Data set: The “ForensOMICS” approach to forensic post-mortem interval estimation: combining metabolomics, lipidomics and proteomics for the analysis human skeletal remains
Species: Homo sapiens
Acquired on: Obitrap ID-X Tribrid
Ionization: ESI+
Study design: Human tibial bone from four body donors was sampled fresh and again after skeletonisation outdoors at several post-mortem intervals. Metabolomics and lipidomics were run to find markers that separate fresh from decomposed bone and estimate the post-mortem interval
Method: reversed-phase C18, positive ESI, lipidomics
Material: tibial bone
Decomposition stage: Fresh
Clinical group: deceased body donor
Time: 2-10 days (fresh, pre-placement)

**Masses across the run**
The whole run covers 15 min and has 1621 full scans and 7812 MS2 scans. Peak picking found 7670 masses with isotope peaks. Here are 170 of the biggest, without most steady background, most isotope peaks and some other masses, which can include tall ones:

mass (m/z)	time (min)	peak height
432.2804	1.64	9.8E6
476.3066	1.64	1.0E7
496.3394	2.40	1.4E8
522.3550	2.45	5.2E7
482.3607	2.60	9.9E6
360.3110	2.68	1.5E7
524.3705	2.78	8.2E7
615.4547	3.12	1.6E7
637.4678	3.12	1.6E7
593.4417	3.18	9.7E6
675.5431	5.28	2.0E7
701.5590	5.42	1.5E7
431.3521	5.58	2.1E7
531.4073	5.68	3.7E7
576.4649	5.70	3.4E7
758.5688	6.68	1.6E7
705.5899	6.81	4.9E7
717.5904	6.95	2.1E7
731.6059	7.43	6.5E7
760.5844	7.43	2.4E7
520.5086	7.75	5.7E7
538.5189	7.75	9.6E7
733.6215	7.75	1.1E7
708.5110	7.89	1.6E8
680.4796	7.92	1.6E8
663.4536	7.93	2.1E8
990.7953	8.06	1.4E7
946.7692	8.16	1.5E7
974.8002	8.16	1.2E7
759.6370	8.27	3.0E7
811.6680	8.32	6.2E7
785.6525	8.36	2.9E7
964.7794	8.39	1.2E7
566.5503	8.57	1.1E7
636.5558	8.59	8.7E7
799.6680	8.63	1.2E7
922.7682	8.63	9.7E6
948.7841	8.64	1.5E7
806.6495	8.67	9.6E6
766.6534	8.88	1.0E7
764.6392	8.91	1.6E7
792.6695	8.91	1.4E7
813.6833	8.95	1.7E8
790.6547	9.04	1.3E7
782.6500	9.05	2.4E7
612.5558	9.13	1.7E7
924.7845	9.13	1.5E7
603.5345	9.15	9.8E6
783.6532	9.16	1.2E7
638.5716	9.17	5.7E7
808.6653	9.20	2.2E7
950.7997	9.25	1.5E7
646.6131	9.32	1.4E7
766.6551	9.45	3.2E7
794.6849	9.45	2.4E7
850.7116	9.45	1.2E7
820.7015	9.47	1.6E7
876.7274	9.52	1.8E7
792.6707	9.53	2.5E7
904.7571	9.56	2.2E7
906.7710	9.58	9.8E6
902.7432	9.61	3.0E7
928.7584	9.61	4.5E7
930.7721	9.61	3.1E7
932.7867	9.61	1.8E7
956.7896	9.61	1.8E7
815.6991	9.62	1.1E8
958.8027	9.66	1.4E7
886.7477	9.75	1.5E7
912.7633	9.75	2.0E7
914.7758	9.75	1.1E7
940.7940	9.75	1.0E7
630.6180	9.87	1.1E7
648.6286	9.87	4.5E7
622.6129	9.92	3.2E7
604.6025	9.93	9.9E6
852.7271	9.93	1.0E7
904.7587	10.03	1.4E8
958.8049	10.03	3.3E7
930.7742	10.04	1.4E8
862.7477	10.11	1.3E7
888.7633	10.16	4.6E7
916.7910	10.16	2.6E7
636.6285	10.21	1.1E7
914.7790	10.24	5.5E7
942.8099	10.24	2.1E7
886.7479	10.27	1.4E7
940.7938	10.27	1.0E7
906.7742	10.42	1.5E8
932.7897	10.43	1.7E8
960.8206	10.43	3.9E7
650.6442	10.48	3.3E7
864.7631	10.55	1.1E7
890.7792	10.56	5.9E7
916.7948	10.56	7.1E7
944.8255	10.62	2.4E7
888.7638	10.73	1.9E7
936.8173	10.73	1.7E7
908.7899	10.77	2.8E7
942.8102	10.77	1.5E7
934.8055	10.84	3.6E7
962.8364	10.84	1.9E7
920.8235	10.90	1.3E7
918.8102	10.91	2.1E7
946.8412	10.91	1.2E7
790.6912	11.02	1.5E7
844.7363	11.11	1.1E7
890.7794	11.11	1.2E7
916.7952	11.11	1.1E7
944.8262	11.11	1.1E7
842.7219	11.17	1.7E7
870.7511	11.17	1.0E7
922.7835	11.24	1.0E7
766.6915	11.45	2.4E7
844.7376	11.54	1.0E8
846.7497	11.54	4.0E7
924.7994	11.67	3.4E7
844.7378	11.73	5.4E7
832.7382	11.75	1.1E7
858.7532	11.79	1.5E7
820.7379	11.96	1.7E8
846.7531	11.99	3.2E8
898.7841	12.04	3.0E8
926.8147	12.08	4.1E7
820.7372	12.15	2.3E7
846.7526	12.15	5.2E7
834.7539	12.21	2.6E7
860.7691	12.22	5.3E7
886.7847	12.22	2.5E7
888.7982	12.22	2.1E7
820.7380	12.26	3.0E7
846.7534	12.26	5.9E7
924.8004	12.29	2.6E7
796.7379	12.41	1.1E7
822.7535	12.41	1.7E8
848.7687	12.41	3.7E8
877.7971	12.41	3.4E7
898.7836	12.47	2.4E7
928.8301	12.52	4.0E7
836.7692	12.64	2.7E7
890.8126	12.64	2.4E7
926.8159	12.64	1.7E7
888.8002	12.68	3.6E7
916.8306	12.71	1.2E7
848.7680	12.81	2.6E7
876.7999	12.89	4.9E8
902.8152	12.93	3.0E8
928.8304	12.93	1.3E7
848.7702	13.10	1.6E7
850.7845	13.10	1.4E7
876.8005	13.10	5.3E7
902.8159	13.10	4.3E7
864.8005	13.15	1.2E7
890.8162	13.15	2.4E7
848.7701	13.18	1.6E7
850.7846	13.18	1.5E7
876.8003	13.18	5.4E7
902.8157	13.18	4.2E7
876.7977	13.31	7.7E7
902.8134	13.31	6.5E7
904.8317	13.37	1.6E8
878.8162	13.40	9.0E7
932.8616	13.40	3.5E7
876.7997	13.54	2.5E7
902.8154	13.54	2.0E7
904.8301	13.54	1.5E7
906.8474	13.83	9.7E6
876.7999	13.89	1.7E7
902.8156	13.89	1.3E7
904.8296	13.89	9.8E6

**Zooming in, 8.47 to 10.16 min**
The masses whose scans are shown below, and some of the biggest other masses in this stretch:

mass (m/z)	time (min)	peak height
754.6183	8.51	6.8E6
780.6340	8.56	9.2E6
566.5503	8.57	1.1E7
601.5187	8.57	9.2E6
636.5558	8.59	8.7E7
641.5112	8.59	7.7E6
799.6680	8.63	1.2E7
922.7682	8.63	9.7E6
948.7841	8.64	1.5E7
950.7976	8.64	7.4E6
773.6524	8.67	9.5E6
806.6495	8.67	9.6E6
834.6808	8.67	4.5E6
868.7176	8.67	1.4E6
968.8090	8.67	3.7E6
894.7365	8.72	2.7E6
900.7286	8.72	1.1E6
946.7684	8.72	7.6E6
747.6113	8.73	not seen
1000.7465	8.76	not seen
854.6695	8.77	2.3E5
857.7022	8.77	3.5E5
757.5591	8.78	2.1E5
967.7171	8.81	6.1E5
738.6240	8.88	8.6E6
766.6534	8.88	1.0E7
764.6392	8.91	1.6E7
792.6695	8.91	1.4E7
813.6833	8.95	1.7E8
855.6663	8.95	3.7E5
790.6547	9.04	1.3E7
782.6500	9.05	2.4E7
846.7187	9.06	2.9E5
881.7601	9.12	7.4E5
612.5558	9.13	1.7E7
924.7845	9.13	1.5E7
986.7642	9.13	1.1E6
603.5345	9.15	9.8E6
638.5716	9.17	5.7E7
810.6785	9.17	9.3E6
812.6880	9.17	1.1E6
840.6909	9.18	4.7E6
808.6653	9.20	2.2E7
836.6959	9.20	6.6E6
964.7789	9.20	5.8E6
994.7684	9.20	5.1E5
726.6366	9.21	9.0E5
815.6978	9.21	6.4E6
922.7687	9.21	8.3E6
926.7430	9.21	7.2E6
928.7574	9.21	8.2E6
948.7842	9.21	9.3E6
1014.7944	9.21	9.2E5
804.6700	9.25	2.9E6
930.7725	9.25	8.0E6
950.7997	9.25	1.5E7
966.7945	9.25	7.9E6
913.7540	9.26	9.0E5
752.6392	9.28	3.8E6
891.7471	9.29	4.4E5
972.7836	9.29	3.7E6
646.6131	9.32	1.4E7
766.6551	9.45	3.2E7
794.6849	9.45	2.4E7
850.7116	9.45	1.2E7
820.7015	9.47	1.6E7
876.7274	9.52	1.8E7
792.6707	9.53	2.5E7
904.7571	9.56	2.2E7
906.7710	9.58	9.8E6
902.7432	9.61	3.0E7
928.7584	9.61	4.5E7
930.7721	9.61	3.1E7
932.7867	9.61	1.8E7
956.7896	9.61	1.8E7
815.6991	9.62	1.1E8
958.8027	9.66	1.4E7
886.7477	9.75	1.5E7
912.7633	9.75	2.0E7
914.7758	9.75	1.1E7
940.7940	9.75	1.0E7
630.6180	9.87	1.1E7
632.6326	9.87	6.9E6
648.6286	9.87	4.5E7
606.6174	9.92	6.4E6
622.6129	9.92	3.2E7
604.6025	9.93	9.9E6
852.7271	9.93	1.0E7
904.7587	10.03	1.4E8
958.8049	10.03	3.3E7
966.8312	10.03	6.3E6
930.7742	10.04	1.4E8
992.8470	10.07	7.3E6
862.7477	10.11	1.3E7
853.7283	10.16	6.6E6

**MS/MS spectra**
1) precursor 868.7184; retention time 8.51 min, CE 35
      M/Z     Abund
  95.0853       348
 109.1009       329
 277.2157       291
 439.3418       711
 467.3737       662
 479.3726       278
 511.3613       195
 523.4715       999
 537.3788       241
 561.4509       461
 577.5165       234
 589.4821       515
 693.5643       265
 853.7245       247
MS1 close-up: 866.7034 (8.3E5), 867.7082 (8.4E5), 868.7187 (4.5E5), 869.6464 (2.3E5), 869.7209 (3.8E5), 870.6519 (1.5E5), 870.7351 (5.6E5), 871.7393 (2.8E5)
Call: Fragments with one fitting formula: 109.1009 C8H13+, 95.0853 C7H11+. No formula scored well. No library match.

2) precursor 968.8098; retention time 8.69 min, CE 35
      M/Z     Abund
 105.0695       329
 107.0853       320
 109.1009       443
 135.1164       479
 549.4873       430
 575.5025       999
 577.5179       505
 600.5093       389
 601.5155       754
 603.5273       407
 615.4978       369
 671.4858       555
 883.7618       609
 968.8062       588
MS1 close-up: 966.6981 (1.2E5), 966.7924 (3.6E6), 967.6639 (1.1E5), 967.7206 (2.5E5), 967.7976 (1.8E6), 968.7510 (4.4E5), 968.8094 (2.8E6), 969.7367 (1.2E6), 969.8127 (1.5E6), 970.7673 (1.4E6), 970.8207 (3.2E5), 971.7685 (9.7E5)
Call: Fragments with one fitting formula: 135.1164 C10H15+, 109.1009 C8H13+, 107.0853 C8H11+, 105.0695 C8H9+. No formula scored well. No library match.

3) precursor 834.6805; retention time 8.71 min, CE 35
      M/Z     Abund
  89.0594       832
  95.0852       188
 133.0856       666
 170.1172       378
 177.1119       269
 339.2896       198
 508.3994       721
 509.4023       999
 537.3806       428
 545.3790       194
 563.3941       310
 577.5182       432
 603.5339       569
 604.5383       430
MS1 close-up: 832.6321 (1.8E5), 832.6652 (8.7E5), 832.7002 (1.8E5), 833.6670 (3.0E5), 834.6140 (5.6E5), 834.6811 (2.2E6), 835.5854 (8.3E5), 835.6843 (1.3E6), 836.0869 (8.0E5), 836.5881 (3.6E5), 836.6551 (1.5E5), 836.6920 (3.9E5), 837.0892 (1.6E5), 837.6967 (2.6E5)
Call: Fragments with one fitting formula: 170.1172 C9H16NO2+, 133.0856 C6H13O3+, 95.0852 C7H11+, 89.0594 C4H9O2+. Commonly read as 133.0856 (polyethylene glycol unit), 89.0594 (polyethylene glycol unit), though other structures fit. No formula scored well. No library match.

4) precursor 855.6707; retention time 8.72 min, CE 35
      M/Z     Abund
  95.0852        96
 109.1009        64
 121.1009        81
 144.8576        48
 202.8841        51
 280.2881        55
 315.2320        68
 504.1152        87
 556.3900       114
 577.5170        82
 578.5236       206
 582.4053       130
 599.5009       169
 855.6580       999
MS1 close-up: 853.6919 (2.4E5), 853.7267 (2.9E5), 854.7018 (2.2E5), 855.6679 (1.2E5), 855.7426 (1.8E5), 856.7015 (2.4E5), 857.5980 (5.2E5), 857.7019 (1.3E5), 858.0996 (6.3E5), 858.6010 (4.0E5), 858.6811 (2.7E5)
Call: Fragments with one fitting formula: 121.1009 C9H13+, 109.1009 C8H13+, 95.0852 C7H11+. No formula scored well. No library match. The spectrum may be mixed.

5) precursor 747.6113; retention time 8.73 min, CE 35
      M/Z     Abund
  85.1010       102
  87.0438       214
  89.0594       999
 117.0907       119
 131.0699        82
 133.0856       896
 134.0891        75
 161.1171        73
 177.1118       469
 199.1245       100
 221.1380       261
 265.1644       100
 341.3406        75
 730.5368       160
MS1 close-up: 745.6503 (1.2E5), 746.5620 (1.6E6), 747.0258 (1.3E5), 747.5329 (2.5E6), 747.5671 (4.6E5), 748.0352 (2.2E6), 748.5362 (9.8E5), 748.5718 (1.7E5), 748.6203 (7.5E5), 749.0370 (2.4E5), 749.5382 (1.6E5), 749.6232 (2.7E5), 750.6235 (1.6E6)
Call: Best ion formula, uncertain: C46H83O7+. Another ion of the same compound would help confirm this. Confidence 0.68.
Peak formulas, by exact mass:
- 341.3406: C22H45O2+
- 265.1644: C12H25O6+
- 161.1171: C8H17O3+
- 131.0699: C6H11O3+
- 117.0907: C6H13O2+
- 87.0438: C4H7O2+
- 85.1010: C6H13+

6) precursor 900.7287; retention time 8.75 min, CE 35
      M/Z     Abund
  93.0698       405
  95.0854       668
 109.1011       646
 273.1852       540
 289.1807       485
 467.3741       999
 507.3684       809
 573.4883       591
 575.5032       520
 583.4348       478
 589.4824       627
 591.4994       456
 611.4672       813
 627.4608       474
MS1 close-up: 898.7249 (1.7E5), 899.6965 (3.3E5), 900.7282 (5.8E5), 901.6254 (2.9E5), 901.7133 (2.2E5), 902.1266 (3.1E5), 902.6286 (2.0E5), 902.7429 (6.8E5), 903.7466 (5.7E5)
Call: Fragments with one fitting formula: 109.1011 C8H13+, 95.0854 C7H11+, 93.0698 C7H9+. No formula scored well. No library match.

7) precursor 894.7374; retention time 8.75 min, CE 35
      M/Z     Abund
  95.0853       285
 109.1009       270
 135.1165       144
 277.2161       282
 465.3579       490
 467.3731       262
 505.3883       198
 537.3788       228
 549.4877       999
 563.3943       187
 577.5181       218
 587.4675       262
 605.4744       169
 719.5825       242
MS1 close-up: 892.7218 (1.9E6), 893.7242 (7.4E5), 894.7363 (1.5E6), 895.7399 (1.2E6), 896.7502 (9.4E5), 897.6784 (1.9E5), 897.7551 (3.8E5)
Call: Fragments with one fitting formula: 135.1165 C10H15+, 109.1009 C8H13+, 95.0853 C7H11+. No formula scored well. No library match.

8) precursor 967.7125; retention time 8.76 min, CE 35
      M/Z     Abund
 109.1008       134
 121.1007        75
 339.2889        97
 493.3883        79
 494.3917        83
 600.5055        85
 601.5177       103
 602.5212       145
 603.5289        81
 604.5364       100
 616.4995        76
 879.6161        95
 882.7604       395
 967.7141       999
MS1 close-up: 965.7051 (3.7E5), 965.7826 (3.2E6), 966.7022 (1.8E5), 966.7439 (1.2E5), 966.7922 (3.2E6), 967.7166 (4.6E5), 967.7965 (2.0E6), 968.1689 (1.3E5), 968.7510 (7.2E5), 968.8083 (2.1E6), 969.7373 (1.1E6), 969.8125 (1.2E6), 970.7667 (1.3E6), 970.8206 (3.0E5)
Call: Fragments with one fitting formula: 121.1007 C9H13+, 109.1008 C8H13+. No formula scored well. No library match. The spectrum may be mixed.

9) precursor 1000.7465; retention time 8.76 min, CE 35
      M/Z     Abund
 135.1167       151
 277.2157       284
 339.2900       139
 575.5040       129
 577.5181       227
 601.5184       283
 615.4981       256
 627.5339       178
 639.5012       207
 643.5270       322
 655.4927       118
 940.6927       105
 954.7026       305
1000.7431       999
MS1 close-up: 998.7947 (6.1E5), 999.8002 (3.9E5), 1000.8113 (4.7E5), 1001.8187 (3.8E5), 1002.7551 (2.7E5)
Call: Precursor loses C2H6O to 954.7026. Fragments with one fitting formula: 135.1167 C10H15+. No formula scored well. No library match.

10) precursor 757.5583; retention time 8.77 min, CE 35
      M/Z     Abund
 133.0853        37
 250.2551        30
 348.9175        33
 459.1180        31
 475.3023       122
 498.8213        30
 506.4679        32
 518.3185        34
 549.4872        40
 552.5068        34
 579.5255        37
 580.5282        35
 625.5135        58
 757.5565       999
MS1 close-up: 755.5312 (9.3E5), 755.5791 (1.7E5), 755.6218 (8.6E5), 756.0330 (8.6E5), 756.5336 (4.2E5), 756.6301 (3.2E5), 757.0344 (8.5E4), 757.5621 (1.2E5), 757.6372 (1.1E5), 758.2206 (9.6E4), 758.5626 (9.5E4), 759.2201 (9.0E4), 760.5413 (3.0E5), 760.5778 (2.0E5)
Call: Best ion formula, uncertain: C44H78NaO8+. The spectrum may be mixed.
Peak formulas, by exact mass:
- 757.5565: C44H78NaO8+ precursor
- 625.5135: C39H70NaO4+
- 549.4872: C35H65O4+
- 518.3185: C28H47NaO7+•
- 475.3023: C26H44NaO6+

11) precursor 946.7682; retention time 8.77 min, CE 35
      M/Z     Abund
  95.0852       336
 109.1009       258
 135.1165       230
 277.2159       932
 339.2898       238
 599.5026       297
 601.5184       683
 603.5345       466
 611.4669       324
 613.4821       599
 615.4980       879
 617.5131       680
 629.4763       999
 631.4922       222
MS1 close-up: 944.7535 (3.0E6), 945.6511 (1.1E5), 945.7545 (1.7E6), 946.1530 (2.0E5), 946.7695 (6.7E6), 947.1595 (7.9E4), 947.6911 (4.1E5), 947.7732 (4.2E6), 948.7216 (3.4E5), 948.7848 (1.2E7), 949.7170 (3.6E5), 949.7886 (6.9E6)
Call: Best ion formula, uncertain: C57H104NO9+.
Peak formulas, by exact mass:
- 631.4922: C39H67O6+
- 629.4763: C39H65O6+
- 617.5131: C39H69O5+
- 615.4980: C39H67O5+
- 613.4821: C39H65O5+
- 603.5345: C39H71O4+
- 601.5184: C39H69O4+
- 599.5026: C39H67O4+
- 339.2898: C21H39O3+
- 277.2159: C18H29O2+
- 135.1165: C10H15+
- 109.1009: C8H13+
- 95.0852: C7H11+

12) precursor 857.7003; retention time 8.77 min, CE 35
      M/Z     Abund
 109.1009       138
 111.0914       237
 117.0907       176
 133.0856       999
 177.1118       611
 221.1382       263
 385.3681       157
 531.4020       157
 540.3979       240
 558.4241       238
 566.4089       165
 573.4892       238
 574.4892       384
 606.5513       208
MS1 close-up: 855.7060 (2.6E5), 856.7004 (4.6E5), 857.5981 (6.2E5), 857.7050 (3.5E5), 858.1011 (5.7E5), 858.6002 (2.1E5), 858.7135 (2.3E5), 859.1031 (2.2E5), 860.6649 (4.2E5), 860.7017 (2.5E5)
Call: Fragments with one fitting formula: 133.0856 C6H13O3+, 117.0907 C6H13O2+, 111.0914 C6H11N2+, 109.1009 C8H13+. Commonly read as 133.0856 (polyethylene glycol unit), though other structures fit. No formula scored well. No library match. The spectrum may be mixed.

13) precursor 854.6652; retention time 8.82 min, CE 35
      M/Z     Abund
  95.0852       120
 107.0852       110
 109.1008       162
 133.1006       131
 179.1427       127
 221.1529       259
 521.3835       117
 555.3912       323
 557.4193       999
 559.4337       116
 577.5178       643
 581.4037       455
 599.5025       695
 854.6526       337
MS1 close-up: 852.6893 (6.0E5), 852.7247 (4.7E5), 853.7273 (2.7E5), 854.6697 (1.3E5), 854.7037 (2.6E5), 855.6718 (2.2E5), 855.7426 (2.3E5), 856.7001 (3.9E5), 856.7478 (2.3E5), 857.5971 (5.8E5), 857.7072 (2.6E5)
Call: Fragments with one fitting formula: 133.1006 C10H13+, 109.1008 C8H13+, 107.0852 C8H11+, 95.0852 C7H11+. No formula scored well. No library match. The spectrum may be mixed.

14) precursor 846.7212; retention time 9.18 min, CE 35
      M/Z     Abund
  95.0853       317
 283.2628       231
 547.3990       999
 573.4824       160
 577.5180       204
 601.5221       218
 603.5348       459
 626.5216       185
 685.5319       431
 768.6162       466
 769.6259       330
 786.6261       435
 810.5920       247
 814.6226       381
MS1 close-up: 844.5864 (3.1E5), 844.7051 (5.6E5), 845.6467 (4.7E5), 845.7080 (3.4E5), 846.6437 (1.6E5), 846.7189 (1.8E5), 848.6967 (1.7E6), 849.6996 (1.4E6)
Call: Fragments with one fitting formula: 95.0853 C7H11+. No formula scored well. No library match.

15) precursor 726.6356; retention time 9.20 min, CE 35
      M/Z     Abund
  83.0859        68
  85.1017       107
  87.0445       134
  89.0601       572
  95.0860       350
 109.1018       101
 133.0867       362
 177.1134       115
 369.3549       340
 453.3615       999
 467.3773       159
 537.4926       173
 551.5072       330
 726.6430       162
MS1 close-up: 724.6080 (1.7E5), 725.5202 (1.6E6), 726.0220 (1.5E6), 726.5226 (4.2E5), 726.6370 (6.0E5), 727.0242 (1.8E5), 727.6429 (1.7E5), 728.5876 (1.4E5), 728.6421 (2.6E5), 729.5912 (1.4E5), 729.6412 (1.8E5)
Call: Fragments with one fitting formula: 83.0859 C6H11+. No formula scored well. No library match. The spectrum may be mixed.

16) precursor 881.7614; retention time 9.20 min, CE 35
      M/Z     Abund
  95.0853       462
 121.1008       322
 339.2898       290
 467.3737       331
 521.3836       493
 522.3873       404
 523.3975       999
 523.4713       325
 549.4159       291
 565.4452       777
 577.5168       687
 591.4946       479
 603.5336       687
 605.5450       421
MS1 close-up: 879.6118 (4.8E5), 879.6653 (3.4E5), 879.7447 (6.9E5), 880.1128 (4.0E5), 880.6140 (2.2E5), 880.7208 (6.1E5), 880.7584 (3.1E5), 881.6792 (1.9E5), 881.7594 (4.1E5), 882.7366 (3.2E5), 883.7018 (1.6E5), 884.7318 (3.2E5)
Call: Fragments with one fitting formula: 121.1008 C9H13+, 95.0853 C7H11+. No formula scored well. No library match.

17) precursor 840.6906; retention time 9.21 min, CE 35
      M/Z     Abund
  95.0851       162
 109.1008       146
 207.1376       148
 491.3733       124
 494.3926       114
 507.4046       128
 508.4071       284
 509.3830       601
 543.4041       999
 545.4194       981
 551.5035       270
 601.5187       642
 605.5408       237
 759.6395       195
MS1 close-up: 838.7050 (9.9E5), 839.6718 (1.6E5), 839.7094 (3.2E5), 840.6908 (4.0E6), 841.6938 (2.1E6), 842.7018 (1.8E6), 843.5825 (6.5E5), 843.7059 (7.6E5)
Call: Fragments with one fitting formula: 109.1008 C8H13+, 95.0851 C7H11+. No formula scored well. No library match.

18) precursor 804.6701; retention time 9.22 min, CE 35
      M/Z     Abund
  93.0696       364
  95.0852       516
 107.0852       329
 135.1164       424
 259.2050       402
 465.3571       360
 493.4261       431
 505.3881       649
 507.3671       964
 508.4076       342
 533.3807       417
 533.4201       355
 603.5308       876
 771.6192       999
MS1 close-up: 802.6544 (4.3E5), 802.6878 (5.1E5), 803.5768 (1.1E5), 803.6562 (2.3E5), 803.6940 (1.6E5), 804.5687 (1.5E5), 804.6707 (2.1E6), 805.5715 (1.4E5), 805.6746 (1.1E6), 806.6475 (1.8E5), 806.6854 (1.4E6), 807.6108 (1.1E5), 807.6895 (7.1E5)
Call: Best ion formula, uncertain: C49H90NO7+. A better scan would help confirm this. Confidence 0.83.
Peak formulas, by exact mass:
- 533.4201: C33H57O5+
- 533.3807: C32H53O6+
- 507.3671: C30H51O6+
- 505.3881: C31H53O5+
- 465.3571: C28H49O5+
- 259.2050: C18H27O+
- 135.1164: C10H15+
- 107.0852: C8H11+
- 95.0852: C7H11+
- 93.0696: C7H9+

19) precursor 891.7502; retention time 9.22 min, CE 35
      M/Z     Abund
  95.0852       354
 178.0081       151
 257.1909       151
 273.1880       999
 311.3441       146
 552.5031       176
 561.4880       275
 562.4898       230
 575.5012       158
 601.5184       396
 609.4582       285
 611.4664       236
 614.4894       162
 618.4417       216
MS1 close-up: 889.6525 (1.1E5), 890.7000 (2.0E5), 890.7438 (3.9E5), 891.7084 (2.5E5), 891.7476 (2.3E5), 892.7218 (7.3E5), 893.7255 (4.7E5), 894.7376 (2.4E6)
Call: Best ion formula, uncertain: C50H104N2O8P+. Another ion of the same compound would help confirm this. The spectrum may be mixed.

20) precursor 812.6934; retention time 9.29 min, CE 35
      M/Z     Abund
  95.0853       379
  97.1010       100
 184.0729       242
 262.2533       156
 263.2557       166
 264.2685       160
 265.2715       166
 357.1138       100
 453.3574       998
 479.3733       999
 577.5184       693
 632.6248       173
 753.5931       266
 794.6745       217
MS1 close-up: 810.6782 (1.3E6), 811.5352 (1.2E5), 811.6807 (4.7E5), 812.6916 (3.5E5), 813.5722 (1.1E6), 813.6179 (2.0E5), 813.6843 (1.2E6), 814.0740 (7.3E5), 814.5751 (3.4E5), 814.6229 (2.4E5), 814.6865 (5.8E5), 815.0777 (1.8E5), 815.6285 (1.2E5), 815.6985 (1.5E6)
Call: Fragments with one fitting formula: 97.1010 C7H13+, 95.0853 C7H11+. No formula scored well. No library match.

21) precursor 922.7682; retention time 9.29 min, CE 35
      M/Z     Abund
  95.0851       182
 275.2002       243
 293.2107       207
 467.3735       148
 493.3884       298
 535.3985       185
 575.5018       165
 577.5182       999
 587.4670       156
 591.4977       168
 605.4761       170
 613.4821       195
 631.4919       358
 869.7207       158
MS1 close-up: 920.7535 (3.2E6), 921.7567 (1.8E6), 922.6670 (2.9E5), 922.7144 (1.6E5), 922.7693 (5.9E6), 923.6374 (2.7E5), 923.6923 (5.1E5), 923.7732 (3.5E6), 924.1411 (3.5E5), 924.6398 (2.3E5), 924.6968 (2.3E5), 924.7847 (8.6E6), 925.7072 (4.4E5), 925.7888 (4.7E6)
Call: Ion C55H104NO9+, likely [M+NH4]+ of C55H100O9; structure open. Confidence 0.80. Class: Glycerolipids.
Peak formulas, by exact mass:
- 869.7207: C55H97O7+
- 605.4761: C37H65O6+
- 591.4977: C37H67O5+
- 577.5182: C37H69O4+
- 575.5018: C37H67O4+
- 535.3985: C32H55O6+
- 493.3884: C30H53O5+
- 467.3735: C28H51O5+
- 293.2107: C18H29O3+
- 275.2002: C18H27O2+
- 95.0851: C7H11+

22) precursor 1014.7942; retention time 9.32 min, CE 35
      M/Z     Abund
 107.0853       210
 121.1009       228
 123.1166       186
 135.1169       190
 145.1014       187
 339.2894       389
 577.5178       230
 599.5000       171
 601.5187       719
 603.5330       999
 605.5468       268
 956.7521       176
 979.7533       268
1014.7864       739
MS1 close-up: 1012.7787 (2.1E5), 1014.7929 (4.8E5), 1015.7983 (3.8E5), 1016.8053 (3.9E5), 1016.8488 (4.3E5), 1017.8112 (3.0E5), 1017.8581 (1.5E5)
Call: Precursor loses H2O + NH3 to 979.7533. Fragments with one fitting formula: 145.1014 C11H13+, 135.1169 C10H15+, 123.1166 C9H15+, 121.1009 C9H13+, 107.0853 C8H11+. No formula scored well. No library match.

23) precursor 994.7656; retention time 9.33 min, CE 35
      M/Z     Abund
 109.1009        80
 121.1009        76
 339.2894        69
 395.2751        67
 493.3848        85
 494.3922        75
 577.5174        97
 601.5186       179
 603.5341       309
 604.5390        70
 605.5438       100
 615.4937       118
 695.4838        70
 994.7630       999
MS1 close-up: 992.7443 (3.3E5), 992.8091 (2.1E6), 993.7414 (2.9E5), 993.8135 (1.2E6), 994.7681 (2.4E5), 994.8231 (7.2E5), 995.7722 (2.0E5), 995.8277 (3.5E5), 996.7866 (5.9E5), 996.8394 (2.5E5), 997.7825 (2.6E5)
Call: Fragments with one fitting formula: 121.1009 C9H13+, 109.1009 C8H13+. No formula scored well. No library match. The spectrum may be mixed.

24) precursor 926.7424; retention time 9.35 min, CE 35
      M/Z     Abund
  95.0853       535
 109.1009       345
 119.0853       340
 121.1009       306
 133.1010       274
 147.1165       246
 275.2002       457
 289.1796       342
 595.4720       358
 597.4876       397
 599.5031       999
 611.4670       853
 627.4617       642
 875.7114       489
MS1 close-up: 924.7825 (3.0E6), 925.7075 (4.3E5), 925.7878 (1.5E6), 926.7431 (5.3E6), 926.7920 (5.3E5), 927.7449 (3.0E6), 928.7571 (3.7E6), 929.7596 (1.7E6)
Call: Best ion formula, uncertain: C57H100NO8+.
Peak formulas, by exact mass:
- 627.4617: C39H63O6+
- 611.4670: C39H63O5+
- 599.5031: C39H67O4+
- 597.4876: C39H65O4+
- 595.4720: C39H63O4+
- 289.1796: C18H25O3+
- 275.2002: C18H27O2+
- 147.1165: C11H15+
- 133.1010: C10H13+
- 121.1009: C9H13+
- 119.0853: C9H11+
- 109.1009: C8H13+
- 95.0853: C7H11+

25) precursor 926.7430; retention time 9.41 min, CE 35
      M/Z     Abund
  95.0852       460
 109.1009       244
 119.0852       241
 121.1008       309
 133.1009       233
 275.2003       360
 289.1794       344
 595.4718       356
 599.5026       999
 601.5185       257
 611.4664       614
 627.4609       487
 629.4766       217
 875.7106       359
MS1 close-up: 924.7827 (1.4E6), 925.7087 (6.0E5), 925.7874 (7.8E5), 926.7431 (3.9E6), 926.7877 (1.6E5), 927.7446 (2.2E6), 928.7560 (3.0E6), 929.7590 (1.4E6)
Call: Best ion formula, uncertain: C57H100NO8+.
Peak formulas, by exact mass:
- 629.4766: C39H65O6+
- 627.4609: C39H63O6+
- 611.4664: C39H63O5+
- 601.5185: C39H69O4+
- 599.5026: C39H67O4+
- 595.4718: C39H63O4+
- 289.1794: C18H25O3+
- 275.2003: C18H27O2+
- 133.1009: C10H13+
- 121.1008: C9H13+
- 119.0852: C9H11+
- 109.1009: C8H13+
- 95.0852: C7H11+

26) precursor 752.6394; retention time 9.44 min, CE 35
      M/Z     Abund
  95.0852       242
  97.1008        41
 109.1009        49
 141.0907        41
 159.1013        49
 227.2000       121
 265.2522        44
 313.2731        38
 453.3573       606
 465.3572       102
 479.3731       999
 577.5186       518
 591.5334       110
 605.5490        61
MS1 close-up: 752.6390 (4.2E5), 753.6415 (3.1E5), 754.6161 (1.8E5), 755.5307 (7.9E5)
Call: Best ion formula, uncertain: C45H86NO7+.
Peak formulas, by exact mass:
- 605.5490: C39H73O4+
- 591.5334: C38H71O4+
- 577.5186: C37H69O4+
- 479.3731: C29H51O5+
- 465.3572: C28H49O5+
- 453.3573: C27H49O5+
- 265.2522: C18H33O+
- 227.2000: C14H27O2+
- 159.1013: C8H15O3+
- 141.0907: C8H13O2+
- 109.1009: C8H13+
- 97.1008: C7H13+
- 95.0852: C7H11+

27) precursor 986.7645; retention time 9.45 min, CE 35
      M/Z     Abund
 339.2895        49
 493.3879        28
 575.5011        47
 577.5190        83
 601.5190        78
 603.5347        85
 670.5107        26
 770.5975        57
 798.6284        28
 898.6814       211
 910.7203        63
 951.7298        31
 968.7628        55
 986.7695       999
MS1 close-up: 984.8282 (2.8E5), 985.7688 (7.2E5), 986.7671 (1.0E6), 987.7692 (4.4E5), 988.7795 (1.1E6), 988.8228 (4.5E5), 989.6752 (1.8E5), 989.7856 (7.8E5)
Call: No formula scored well. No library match.

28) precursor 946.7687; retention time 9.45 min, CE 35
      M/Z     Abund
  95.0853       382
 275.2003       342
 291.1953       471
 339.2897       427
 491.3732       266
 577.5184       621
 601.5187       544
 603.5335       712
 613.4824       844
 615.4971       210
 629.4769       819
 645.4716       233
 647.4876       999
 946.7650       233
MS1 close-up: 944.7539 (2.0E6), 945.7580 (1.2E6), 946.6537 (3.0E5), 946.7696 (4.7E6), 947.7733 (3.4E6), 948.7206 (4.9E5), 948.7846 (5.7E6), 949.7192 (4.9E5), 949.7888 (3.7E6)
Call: Best ion formula, uncertain: C57H104NO9+.
Peak formulas, by exact mass:
- 946.7650: C57H104NO9+ precursor
- 647.4876: C39H67O7+
- 645.4716: C39H65O7+
- 629.4769: C39H65O6+
- 615.4971: C39H67O5+
- 613.4824: C39H65O5+
- 603.5335: C39H71O4+
- 601.5187: C39H69O4+
- 577.5184: C37H69O4+
- 491.3732: C30H51O5+
- 339.2897: C21H39O3+
- 291.1953: C18H27O3+
- 275.2003: C18H27O2+
- 95.0853: C7H11+

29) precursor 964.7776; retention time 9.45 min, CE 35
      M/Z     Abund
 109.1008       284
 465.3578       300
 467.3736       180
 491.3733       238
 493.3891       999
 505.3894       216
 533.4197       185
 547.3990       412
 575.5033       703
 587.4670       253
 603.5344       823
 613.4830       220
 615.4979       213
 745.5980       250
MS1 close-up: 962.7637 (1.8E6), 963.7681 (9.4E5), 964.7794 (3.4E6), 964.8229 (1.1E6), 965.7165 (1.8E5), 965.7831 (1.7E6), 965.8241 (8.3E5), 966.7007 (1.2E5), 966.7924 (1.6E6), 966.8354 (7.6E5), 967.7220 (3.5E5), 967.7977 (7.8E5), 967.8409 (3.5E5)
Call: Fragments with one fitting formula: 109.1008 C8H13+. No formula scored well. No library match.

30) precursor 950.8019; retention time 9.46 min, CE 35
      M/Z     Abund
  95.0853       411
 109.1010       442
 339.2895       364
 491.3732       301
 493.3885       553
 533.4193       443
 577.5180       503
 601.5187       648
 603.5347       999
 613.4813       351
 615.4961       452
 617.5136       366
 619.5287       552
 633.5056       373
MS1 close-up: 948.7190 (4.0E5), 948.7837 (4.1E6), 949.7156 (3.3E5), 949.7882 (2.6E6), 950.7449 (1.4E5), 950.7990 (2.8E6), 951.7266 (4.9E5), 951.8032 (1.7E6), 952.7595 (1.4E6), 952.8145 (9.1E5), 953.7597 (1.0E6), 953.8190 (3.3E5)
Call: Fragments with one fitting formula: 109.1010 C8H13+, 95.0853 C7H11+. No formula scored well. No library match.

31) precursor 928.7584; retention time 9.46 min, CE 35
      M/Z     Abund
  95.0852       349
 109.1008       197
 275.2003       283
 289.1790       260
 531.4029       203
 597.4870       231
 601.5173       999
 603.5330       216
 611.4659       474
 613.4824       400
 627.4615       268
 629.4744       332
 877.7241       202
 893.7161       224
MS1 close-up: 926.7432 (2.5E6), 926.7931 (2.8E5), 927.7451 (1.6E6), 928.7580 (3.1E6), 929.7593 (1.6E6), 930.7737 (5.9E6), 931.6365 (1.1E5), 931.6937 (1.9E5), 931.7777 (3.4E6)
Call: Best ion formula, uncertain: C57H102NO8+.
Peak formulas, by exact mass:
- 629.4744: C39H65O6+
- 627.4615: C39H63O6+
- 613.4824: C39H65O5+
- 611.4659: C39H63O5+
- 603.5330: C39H71O4+
- 601.5173: C39H69O4+
- 597.4870: C39H65O4+
- 531.4029: C33H55O5+
- 289.1790: C18H25O3+
- 275.2003: C18H27O2+
- 109.1008: C8H13+
- 95.0852: C7H11+

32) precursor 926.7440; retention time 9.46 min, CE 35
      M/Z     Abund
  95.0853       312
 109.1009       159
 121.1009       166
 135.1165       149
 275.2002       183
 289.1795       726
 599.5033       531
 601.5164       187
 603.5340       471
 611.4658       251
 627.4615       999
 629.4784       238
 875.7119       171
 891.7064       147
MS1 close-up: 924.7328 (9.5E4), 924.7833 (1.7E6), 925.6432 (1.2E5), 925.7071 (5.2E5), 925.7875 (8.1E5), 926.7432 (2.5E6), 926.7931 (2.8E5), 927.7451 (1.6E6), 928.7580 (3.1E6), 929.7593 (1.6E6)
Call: Best ion formula, uncertain: C57H100NO8+.
Peak formulas, by exact mass:
- 891.7064: C57H95O7+
- 629.4784: C39H65O6+
- 627.4615: C39H63O6+
- 611.4658: C39H63O5+
- 603.5340: C39H71O4+
- 601.5164: C39H69O4+
- 599.5033: C39H67O4+
- 289.1795: C18H25O3+
- 275.2002: C18H27O2+
- 135.1165: C10H15+
- 121.1009: C9H13+
- 109.1009: C8H13+
- 95.0853: C7H11+

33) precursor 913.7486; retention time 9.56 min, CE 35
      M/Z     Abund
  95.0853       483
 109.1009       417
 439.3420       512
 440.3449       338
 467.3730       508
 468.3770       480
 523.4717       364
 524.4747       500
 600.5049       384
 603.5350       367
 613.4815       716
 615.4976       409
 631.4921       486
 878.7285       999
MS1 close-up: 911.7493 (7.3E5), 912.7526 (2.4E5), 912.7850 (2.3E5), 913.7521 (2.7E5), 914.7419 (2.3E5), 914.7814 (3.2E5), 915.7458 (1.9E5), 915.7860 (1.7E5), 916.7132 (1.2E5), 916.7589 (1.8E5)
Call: Best ion formula, uncertain: C57H101O8+. Another ion of the same compound would help confirm this. Confidence 0.79.
Peak formulas, by exact mass:
- 631.4921: C39H67O6+
- 615.4976: C39H67O5+
- 613.4815: C39H65O5+
- 603.5350: C39H71O4+
- 523.4717: C33H63O4+
- 467.3730: C28H51O5+
- 439.3420: C26H47O5+
- 109.1009: C8H13+
- 95.0853: C7H11+

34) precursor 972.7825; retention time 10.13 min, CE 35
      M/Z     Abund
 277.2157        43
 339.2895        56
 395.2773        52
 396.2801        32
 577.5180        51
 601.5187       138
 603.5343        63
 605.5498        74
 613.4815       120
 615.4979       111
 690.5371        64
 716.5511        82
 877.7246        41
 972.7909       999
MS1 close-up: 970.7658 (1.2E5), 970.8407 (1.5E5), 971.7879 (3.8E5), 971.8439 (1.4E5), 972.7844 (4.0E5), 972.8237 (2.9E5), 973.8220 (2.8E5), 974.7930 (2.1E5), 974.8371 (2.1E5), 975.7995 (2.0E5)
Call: No formula scored well. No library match.

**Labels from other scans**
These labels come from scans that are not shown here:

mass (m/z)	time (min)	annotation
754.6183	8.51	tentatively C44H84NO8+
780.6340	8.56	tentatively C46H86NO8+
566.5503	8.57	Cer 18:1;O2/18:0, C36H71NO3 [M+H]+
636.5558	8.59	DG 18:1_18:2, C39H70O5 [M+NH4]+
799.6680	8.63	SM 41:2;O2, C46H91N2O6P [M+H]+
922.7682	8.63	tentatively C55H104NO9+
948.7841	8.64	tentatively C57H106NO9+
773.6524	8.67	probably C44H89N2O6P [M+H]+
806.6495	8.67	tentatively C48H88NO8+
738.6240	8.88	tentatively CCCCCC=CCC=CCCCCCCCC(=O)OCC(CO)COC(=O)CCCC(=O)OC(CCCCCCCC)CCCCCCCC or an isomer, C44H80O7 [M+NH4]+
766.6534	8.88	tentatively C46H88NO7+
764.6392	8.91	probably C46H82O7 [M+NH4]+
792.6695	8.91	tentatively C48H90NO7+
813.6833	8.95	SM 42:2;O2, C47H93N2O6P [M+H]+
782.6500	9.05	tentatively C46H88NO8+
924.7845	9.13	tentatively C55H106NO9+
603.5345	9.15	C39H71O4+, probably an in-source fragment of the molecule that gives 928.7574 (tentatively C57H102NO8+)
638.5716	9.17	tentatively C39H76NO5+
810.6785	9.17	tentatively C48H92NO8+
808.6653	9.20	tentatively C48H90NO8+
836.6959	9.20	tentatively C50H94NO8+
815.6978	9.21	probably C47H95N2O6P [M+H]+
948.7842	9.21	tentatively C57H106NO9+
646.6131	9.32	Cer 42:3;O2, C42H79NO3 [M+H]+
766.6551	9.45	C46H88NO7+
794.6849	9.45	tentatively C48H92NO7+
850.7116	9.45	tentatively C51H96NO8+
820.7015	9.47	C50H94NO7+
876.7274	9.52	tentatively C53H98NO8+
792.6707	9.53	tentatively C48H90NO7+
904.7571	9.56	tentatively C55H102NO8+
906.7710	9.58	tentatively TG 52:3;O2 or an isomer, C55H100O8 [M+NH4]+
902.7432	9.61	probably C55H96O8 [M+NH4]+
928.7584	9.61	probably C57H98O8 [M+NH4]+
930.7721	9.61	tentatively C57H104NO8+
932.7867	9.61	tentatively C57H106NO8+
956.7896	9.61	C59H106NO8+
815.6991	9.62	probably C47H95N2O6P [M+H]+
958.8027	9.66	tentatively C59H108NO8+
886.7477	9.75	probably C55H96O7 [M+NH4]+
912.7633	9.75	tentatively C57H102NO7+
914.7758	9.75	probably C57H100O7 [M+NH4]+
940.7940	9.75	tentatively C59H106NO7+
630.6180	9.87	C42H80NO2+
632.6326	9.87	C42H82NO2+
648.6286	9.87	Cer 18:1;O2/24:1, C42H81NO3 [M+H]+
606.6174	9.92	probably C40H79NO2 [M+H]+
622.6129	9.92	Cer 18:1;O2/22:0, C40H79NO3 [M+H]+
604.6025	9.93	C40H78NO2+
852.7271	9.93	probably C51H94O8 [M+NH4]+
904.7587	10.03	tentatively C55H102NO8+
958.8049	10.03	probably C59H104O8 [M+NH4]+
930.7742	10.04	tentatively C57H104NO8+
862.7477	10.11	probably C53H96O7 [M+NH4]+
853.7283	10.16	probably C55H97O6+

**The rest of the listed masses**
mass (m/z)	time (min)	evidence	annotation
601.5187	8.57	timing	probably [M+H-H2O]+ of the molecule that gives 636.5558 (DG 18:1_18:2)
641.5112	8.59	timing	probably [M+Na]+ of the molecule that gives 636.5558 (DG 18:1_18:2)
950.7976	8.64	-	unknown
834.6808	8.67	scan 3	unknown
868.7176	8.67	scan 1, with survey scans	probably an isotope peak of 866.7056
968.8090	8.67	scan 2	unknown
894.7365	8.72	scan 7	unknown
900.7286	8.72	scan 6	unknown
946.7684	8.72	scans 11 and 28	tentatively C57H104NO9+
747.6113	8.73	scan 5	tentatively C46H83O7+ (not in the survey scan, so doubtful)
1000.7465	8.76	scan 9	unknown
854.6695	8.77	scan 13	unknown
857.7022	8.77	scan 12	unknown
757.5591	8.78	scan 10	tentatively C44H78NaO8+ (the spectrum may be mixed)
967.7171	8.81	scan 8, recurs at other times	unknown (perhaps background, or a peak's tail)
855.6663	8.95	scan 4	unknown
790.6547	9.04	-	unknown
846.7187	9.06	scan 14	unknown
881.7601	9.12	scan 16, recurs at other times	unknown (perhaps background, or a peak's tail)
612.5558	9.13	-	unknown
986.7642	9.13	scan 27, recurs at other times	unknown (perhaps background, or a peak's tail)
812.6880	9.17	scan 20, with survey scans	probably an isotope peak of 810.6785
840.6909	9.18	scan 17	unknown
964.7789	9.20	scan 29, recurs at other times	unknown (perhaps background, or a peak's tail)
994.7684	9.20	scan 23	unknown
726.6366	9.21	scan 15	unknown
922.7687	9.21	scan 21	probably C55H100O9 [M+NH4]+
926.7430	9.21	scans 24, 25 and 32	tentatively C57H100NO8+
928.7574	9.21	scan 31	tentatively C57H102NO8+
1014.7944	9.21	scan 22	unknown
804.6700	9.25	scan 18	tentatively C49H90NO7+
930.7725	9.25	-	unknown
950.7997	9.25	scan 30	unknown
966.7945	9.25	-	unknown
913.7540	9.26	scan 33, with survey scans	probably an isotope peak of 912.7532, and not the ion that its scan alone suggests
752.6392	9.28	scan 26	tentatively C45H86NO7+
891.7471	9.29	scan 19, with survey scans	probably an isotope peak of 890.7430, and not the ion that its scan alone suggests
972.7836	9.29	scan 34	unknown
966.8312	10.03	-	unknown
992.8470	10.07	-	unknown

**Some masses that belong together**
- At 8.59 min, 3 masses probably come from one molecule, DG 18:1_18:2 (C39H70O5): 636.5558 [M+NH4]+, 641.5112 [M+Na]+ and 601.5187 [M+H-H2O]+.